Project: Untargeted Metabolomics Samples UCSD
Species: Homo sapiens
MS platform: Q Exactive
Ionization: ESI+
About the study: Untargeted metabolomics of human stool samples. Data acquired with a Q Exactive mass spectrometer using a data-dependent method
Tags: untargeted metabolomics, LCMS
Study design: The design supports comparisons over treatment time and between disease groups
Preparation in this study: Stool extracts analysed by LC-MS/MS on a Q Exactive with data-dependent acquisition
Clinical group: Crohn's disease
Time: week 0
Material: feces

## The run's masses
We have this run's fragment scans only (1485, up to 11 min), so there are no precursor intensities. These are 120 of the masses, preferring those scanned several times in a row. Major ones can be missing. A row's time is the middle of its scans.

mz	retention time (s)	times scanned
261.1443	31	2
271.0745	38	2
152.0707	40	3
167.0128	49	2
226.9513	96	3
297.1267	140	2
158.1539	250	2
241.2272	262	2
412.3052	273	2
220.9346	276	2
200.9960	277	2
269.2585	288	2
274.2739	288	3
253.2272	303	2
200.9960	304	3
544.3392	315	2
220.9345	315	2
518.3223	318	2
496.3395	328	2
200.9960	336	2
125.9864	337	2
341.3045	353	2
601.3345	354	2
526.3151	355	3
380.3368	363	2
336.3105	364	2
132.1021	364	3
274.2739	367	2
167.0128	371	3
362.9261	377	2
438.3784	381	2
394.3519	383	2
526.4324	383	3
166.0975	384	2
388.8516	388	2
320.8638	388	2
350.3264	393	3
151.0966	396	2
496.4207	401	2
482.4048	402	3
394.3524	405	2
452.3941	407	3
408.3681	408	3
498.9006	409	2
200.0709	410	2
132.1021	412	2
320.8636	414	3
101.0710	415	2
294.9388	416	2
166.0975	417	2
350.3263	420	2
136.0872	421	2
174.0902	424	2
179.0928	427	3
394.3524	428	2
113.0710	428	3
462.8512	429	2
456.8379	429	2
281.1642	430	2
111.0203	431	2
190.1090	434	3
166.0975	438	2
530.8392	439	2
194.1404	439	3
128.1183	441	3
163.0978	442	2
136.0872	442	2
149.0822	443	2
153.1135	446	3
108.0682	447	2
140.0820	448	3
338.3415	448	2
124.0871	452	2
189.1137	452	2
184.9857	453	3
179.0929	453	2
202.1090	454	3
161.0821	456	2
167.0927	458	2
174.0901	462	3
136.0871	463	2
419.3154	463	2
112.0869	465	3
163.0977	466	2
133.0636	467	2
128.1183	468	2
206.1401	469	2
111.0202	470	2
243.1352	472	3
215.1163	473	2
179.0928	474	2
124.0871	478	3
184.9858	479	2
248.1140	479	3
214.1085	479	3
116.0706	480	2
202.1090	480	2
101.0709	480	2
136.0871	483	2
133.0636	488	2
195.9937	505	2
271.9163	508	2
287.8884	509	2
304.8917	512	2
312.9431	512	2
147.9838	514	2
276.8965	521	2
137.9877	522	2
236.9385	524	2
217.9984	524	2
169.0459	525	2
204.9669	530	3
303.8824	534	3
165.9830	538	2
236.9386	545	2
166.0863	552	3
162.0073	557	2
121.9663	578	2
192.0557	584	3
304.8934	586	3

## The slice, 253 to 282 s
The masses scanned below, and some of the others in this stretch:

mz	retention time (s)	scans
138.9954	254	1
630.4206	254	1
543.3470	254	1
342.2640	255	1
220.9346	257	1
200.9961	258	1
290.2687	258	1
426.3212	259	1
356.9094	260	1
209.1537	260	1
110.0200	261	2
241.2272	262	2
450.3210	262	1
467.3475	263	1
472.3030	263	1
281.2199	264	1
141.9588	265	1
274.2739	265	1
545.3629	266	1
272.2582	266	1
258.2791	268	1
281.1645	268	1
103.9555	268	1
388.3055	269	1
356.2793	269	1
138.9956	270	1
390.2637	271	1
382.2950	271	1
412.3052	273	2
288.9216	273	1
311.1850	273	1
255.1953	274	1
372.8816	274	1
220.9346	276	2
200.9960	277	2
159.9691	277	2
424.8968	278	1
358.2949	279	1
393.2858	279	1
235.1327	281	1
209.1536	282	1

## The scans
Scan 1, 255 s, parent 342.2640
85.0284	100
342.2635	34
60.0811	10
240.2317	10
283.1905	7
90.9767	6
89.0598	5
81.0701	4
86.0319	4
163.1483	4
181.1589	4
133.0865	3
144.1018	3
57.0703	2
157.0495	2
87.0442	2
Level 3: CAR 12:1 | C19H35NO4 | [M+H]+.
Peaks: 60.0811: C3H10N+; 81.0701: C6H9+; 85.0284: C4H5O2+; 240.2317: C15H30NO+; 283.1905: C16H27O4+ loss of C3H9N; 342.2635: C19H36NO4+ precursor

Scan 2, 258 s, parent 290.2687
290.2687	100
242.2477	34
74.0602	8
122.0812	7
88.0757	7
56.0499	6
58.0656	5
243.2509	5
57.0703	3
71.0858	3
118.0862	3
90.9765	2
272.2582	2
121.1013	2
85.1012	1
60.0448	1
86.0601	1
Ion formula C16H36NO3+; adduct and structure open. Confidence 0.99. Likely class: Organonitrogen compounds.
Peaks: 56.0499: C3H6N+; 57.0703: C4H9+; 58.0656: C3H8N+; 71.0858: C5H11+; 74.0602: C3H8NO+; 88.0757: C4H10NO+; 118.0862: C5H12NO2+; 121.1013: C9H13+; 122.0812: C4H12NO3+; 242.2477: C15H32NO+ loss of CH4O2; 272.2582: C16H34NO2+ loss of H2O; 290.2687: C16H36NO3+ precursor

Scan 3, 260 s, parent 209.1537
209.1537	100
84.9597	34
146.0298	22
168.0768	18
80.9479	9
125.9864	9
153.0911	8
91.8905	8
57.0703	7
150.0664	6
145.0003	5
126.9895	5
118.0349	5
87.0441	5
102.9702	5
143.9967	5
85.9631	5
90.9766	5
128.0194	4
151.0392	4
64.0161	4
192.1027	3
Best ion formula, uncertain: C13H21O2+. Another ion of the same compound would help confirm this.

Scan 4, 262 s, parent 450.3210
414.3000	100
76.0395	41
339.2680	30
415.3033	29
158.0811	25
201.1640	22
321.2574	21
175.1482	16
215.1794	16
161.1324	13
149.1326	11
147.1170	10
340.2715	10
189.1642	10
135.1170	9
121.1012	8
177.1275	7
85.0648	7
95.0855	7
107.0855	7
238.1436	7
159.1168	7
Neutral formula C26H43NO5 ([M+H]+); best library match Glycoursodeoxycholic acid, SMILES CC(CCC(=O)NCC(=O)O)C1CCC2C3C(O)CC4CC(O)CCC4(C)C3CCC12C. Compound class: Lipids and lipid-like molecules / Steroids and steroid derivatives.
Peaks: 76.0395: C2H6NO2+; 85.0648: C5H9O+; 95.0855: C7H11+; 107.0855: C8H11+; 121.1012: C9H13+; 135.1170: C10H15+; 147.1170: C11H15+; 149.1326: C11H17+; 158.0811: C7H12NO3+ (*C(C)CCC(=O)NCC(=O)O); 159.1168: C12H15+; 161.1324: C12H17+; 175.1482: C13H19+; 177.1275: C12H17O+; 189.1642: C14H21+; 201.1640: C15H21+; 215.1794: C16H23+; 238.1436: C13H20NO3+; 321.2574: C24H33+; 339.2680: C24H35O+; 414.3000: C26H40NO3+ loss of 2 H2O

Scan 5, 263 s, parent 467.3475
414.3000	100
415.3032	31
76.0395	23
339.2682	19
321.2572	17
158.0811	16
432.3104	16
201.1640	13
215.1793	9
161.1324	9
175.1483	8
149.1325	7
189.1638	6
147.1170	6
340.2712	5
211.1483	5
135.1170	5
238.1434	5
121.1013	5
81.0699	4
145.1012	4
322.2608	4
Appears at about the same time as scan 4, and the two masses fit one molecule, C26H43NO5, as [M+H]+ there and [M+NH4]+ here. [M+NH4]+ of C26H43NO5; probably Glycoursodeoxycholic acid, CC(CCC(=O)NCC(=O)O)C1CCC2C3C(O)CC4CC(O)CCC4(C)C3CCC12C or a near isomer. Confidence 0.84. Likely class: Steroids and steroid derivatives.
Peaks: 76.0395: C2H6NO2+; 81.0699: C6H9+; 121.1013: C9H13+; 135.1170: C10H15+; 145.1012: C11H13+; 147.1170: C11H15+; 149.1325: C11H17+; 158.0811: C7H12NO3+; 161.1324: C12H17+; 175.1483: C13H19+; 189.1638: C14H21+; 201.1640: C15H21+; 211.1483: C16H19+; 215.1793: C16H23+; 238.1434: C13H20NO3+; 321.2572: C24H33+; 339.2682: C24H35O+; 414.3000: C26H40NO3+ loss of 2 H2O + NH3; 432.3104: C26H42NO4+ loss of H2O + NH3

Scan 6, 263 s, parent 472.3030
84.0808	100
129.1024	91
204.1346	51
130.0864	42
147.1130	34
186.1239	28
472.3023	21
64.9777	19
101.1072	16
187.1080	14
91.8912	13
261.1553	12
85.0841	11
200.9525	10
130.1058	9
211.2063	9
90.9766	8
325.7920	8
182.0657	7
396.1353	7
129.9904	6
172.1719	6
Comes out with scan 4, and the two masses fit one molecule, C26H43NO5, as [M+H]+ there and [M+Na]+ here. The ion is then C26H43NNaO5+.

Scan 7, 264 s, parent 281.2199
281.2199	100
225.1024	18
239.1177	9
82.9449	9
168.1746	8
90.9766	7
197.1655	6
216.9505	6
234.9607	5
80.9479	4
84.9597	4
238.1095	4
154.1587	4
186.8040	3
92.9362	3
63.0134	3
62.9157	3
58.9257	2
Fragments with one fitting formula: 168.1746 C11H22N+, 154.1587 C10H20N+. No formula scored well. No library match.

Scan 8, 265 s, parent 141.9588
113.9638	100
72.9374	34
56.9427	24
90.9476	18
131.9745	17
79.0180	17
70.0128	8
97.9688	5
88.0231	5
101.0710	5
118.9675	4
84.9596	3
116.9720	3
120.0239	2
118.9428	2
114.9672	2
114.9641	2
Reads as inorganic or metal-containing ion. Confidence 0.80.

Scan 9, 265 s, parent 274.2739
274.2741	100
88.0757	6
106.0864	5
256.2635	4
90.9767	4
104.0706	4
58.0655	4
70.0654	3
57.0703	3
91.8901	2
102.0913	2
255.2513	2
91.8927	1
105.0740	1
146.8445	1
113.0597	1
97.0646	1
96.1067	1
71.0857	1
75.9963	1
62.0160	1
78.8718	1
Formula C16H35NO2, ion [M+H]+. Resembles Lauryldiethanolamine (CCCCCCCCCCCCN(CCO)CCO) but not peak for peak; possibly an isomer. Branching and double-bond position are not determined by this spectrum.
Peaks: 57.0703: C4H9+; 58.0655: C3H8N+; 70.0654: C4H8N+; 71.0857: C5H11+; 88.0757: C4H10NO+; 102.0913: C5H12NO+; 106.0864: C4H12NO2+; 256.2635: C16H34NO+ loss of H2O; 274.2741: C16H36NO2+ precursor

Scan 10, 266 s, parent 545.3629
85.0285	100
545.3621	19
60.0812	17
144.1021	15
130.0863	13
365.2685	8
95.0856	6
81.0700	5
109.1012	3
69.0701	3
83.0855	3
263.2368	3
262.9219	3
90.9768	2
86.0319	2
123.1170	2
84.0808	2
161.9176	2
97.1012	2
Fragments with one fitting formula: 144.1021 C7H14NO2+, 130.0863 C6H12NO2+, 95.0856 C7H11+, 85.0285 C4H5O2+, 81.0700 C6H9+, 60.0812 C3H10N+. Possible markers: 85.0285 (the acylcarnitine marker). No formula scored well. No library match.

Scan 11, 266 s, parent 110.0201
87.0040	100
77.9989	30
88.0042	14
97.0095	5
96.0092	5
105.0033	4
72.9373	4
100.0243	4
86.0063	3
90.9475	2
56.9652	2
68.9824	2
Reads as inorganic or metal-containing ion. Confidence 0.91.

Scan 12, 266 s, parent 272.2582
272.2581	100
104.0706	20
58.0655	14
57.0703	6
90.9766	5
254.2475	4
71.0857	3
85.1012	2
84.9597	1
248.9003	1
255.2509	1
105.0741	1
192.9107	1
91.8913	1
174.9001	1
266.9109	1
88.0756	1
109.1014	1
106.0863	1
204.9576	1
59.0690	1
[M+H]+ of C16H33NO2; probably 2-(Dodecyldimethylammonio)acetate, CCCCCCCCCCCC[N+](C)(C)CC(=O)[O-] or a near isomer. Confidence 0.71.
Peaks: 57.0703: C4H9+; 58.0655: C3H8N+; 71.0857: C5H11+; 85.1012: C6H13+; 104.0706: C4H10NO2+; 254.2475: C16H32NO+ loss of H2O; 272.2581: C16H34NO2+ precursor

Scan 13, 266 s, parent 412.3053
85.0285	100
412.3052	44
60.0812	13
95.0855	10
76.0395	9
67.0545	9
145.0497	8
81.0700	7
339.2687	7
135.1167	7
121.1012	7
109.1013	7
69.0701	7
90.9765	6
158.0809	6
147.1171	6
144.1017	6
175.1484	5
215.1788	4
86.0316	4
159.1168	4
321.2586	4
CAR 16:2;O, C23H41NO5, [M+H]+; acylcarnitine by its class-specific fragments.
Peaks: 60.0812: C3H10N+; 67.0545: C5H7+; 69.0701: C5H9+; 76.0395: C2H6NO2+; 81.0700: C6H9+; 85.0285: C4H5O2+; 95.0855: C7H11+; 109.1013: C8H13+; 121.1012: C9H13+; 135.1167: C10H15+; 144.1017: C7H14NO2+; 145.0497: C6H9O4+; 147.1171: C11H15+; 158.0809: C7H12NO3+; 159.1168: C12H15+; 175.1484: C13H19+; 215.1788: C16H23+; 412.3052: C23H42NO5+ precursor

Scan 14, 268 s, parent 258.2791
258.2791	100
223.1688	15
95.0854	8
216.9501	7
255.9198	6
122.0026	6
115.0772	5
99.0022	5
Best ion formula, uncertain: C16H36NO+. A better scan would help confirm this.

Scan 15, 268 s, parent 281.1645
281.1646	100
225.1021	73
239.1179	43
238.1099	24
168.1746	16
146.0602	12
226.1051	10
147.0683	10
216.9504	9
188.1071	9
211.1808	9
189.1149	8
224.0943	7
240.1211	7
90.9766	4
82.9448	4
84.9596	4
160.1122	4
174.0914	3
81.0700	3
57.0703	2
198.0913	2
Best ion formula, uncertain: C18H21N2O+. Confidence 0.73.
Peaks: 81.0700: C6H9+; 146.0602: C9H8NO+; 147.0683: C9H9NO+•; 160.1122: C11H14N+; 174.0914: C11H12NO+; 188.1071: C12H14NO+ loss of C6H7N; 189.1149: C12H15NO+•; 225.1021: C14H13N2O+ loss of C4H8; 238.1099: C15H14N2O+•; 239.1179: C15H15N2O+ loss of C3H6; 281.1646: C18H21N2O+ precursor

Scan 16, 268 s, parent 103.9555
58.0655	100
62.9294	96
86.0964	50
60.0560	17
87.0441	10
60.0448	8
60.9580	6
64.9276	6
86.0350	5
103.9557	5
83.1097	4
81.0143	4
No formula scored well. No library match.

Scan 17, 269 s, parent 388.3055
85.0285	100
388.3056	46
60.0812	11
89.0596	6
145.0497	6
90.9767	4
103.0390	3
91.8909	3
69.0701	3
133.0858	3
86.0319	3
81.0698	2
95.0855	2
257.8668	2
acylcarnitine; CAR 14:0;O; C21H41NO5; [M+H]+.
Peaks: 60.0812: C3H10N+; 85.0285: C4H5O2+; 145.0497: C6H9O4+; 388.3056: C21H42NO5+ precursor

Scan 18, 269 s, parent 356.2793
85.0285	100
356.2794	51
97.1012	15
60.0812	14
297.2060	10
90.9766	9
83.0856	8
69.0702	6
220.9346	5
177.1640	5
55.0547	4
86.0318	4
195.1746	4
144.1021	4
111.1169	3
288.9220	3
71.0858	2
[M+H]+ of CAR 13:1, C20H37NO4 (rule-based lipid annotation).
Peaks: 55.0547: C4H7+; 60.0812: C3H10N+; 69.0702: C5H9+; 83.0856: C6H11+; 85.0285: C4H5O2+; 97.1012: C7H13+; 177.1640: C13H21+; 297.2060: C17H29O4+ loss of C3H9N; 356.2794: C20H38NO4+ precursor

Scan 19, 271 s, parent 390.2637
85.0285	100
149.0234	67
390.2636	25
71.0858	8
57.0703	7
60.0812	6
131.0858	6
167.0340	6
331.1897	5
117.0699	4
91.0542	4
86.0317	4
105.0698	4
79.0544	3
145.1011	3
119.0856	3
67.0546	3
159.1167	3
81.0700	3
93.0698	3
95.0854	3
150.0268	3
Ion formula C23H36NO4+; adduct and structure open. Confidence 0.99. Likely class: Fatty Acyls.
Peaks: 57.0703: C4H9+; 60.0812: C3H10N+; 71.0858: C5H11+; 85.0285: C4H5O2+; 91.0542: C7H7+; 117.0699: C9H9+; 131.0858: C10H11+; 149.0234: C8H5O3+; 167.0340: C8H7O4+; 331.1897: C20H27O4+ loss of C3H9N; 390.2636: C23H36NO4+ precursor

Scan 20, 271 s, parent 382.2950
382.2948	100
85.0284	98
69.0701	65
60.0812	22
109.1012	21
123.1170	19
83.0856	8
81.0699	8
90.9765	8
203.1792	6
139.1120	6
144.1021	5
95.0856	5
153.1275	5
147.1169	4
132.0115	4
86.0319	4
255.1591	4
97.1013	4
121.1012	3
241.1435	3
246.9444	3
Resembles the [M+H]+ spectrum of CAR 18:2 (m/z 424.3421); the precursor differs by -C3H6. Likely C22H39NO4, observed as [M+H]+. Likely change: C3H6 fewer (shorter chain). The scaffold is a hypothesis.
Peaks: 60.0812: C3H10N+; 69.0701: C5H9+; 81.0699: C6H9+; 83.0856: C6H11+; 85.0284: C4H5O2+; 95.0856: C7H11+; 97.1013: C7H13+; 109.1012: C8H13+; 121.1012: C9H13+; 123.1170: C9H15+; 144.1021: C7H14NO2+; 147.1169: C11H15+; 203.1792: C15H23+; 382.2948: C22H40NO4+ precursor

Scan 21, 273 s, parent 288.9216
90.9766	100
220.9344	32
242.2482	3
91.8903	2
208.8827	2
Reads as inorganic or metal-containing ion. Confidence 0.80.

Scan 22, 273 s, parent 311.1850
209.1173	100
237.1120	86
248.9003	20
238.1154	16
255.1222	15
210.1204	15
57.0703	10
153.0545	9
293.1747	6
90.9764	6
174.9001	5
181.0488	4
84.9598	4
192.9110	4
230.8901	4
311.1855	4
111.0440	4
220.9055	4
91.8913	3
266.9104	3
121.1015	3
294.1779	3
Likely formula C17H26O5 ([M+H]+, ion C17H27O5+). Confidence 0.80.
Peaks: 57.0703: C4H9+; 153.0545: C8H9O3+; 181.0488: C9H9O4+; 209.1173: C12H17O3+; 237.1120: C13H17O4+ loss of C4H10O; 255.1222: C13H19O5+ loss of C4H8; 293.1747: C17H25O4+ loss of H2O; 311.1855: C17H27O5+ precursor

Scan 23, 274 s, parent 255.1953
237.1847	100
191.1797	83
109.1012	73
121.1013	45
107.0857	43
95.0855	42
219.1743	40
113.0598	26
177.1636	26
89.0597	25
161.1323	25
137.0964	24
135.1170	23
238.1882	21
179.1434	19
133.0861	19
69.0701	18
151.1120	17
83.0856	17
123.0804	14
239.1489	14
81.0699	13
Ion formula C15H27O3+; adduct and structure open. Confidence 1.00.
Peaks: 69.0701: C5H9+; 81.0699: C6H9+; 83.0856: C6H11+; 95.0855: C7H11+; 107.0857: C8H11+; 109.1012: C8H13+; 113.0598: C6H9O2+; 121.1013: C9H13+; 123.0804: C8H11O+; 135.1170: C10H15+; 137.0964: C9H13O+; 151.1120: C10H15O+; 161.1323: C12H17+; 177.1636: C13H21+ loss of C2H6O3; 179.1434: C12H19O+ loss of C3H8O2; 191.1797: C14H23+ loss of CH2O2 + H2O; 219.1743: C15H23O+ loss of 2 H2O; 237.1847: C15H25O2+ loss of H2O

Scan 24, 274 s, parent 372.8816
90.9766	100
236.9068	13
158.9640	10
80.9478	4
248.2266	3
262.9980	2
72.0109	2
Reads as inorganic or metal-containing ion. Confidence 0.80.

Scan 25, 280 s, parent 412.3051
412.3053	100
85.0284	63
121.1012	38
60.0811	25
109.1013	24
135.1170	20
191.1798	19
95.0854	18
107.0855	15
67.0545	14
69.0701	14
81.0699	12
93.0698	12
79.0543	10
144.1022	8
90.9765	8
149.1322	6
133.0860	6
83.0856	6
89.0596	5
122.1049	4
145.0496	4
Level 3: CAR 16:2;O | C23H41NO5 | [M+H]+.
Peaks: 60.0811: C3H10N+; 67.0545: C5H7+; 69.0701: C5H9+; 79.0543: C6H7+; 81.0699: C6H9+; 83.0856: C6H11+; 85.0284: C4H5O2+; 93.0698: C7H9+; 95.0854: C7H11+; 107.0855: C8H11+; 109.1013: C8H13+; 121.1012: C9H13+; 135.1170: C10H15+; 144.1022: C7H14NO2+; 145.0496: C6H9O4+; 149.1322: C11H17+; 191.1798: C14H23+; 412.3053: C23H42NO5+ precursor

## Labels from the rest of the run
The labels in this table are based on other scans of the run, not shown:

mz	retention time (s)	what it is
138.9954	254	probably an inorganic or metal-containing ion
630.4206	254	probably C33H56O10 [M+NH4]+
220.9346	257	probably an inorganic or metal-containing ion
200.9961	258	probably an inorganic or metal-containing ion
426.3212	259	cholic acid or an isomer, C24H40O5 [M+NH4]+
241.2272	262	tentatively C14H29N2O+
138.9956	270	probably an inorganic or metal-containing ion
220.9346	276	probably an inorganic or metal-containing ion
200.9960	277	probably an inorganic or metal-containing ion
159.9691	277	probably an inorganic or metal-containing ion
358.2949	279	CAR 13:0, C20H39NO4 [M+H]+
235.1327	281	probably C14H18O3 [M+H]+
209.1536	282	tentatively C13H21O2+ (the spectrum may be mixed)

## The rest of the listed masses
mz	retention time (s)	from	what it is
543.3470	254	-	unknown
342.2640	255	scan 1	CAR 12:1, C19H35NO4 [M+H]+
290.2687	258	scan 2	C16H36NO3+
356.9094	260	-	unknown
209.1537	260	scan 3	tentatively C13H21O2+
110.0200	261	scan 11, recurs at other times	probably an inorganic or metal-containing ion (perhaps background, or a peak's tail)
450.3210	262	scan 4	putatively Glycoursodeoxycholic acid, C26H43NO5 [M+H]+
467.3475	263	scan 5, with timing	probably [M+NH4]+ of the molecule that gives 450.3210 (putatively Glycoursodeoxycholic acid)
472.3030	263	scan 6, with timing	probably [M+Na]+ of the molecule that gives 450.3210 (putatively Glycoursodeoxycholic acid)
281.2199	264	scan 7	unknown
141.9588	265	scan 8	probably an inorganic or metal-containing ion
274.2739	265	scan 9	tentatively Lauryldiethanolamine or an isomer, C16H35NO2 [M+H]+, usually a lab contaminant
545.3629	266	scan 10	unknown
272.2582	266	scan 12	likely 2-(Dodecyldimethylammonio)acetate or an isomer, C16H33NO2 [M+H]+, usually a lab contaminant
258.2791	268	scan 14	tentatively C16H36NO+
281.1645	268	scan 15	tentatively C18H21N2O+
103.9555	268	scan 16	unknown
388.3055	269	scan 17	CAR 14:0;O, C21H41NO5 [M+H]+
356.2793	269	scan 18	CAR 13:1, C20H37NO4 [M+H]+
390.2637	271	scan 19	C23H36NO4+
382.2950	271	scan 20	probably C22H39NO4 [M+H]+
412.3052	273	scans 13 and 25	CAR 16:2;O, C23H41NO5 [M+H]+
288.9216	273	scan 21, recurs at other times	probably an inorganic or metal-containing ion (perhaps background, or a peak's tail)
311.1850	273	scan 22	probably C17H26O5 [M+H]+
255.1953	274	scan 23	C15H27O3+
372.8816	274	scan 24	probably an inorganic or metal-containing ion
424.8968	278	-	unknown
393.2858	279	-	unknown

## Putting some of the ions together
- At 262 s, 3 masses probably come from one molecule, putatively Glycoursodeoxycholic acid (C26H43NO5): 450.3210 [M+H]+, 472.3030 [M+Na]+ and 467.3475 [M+NH4]+.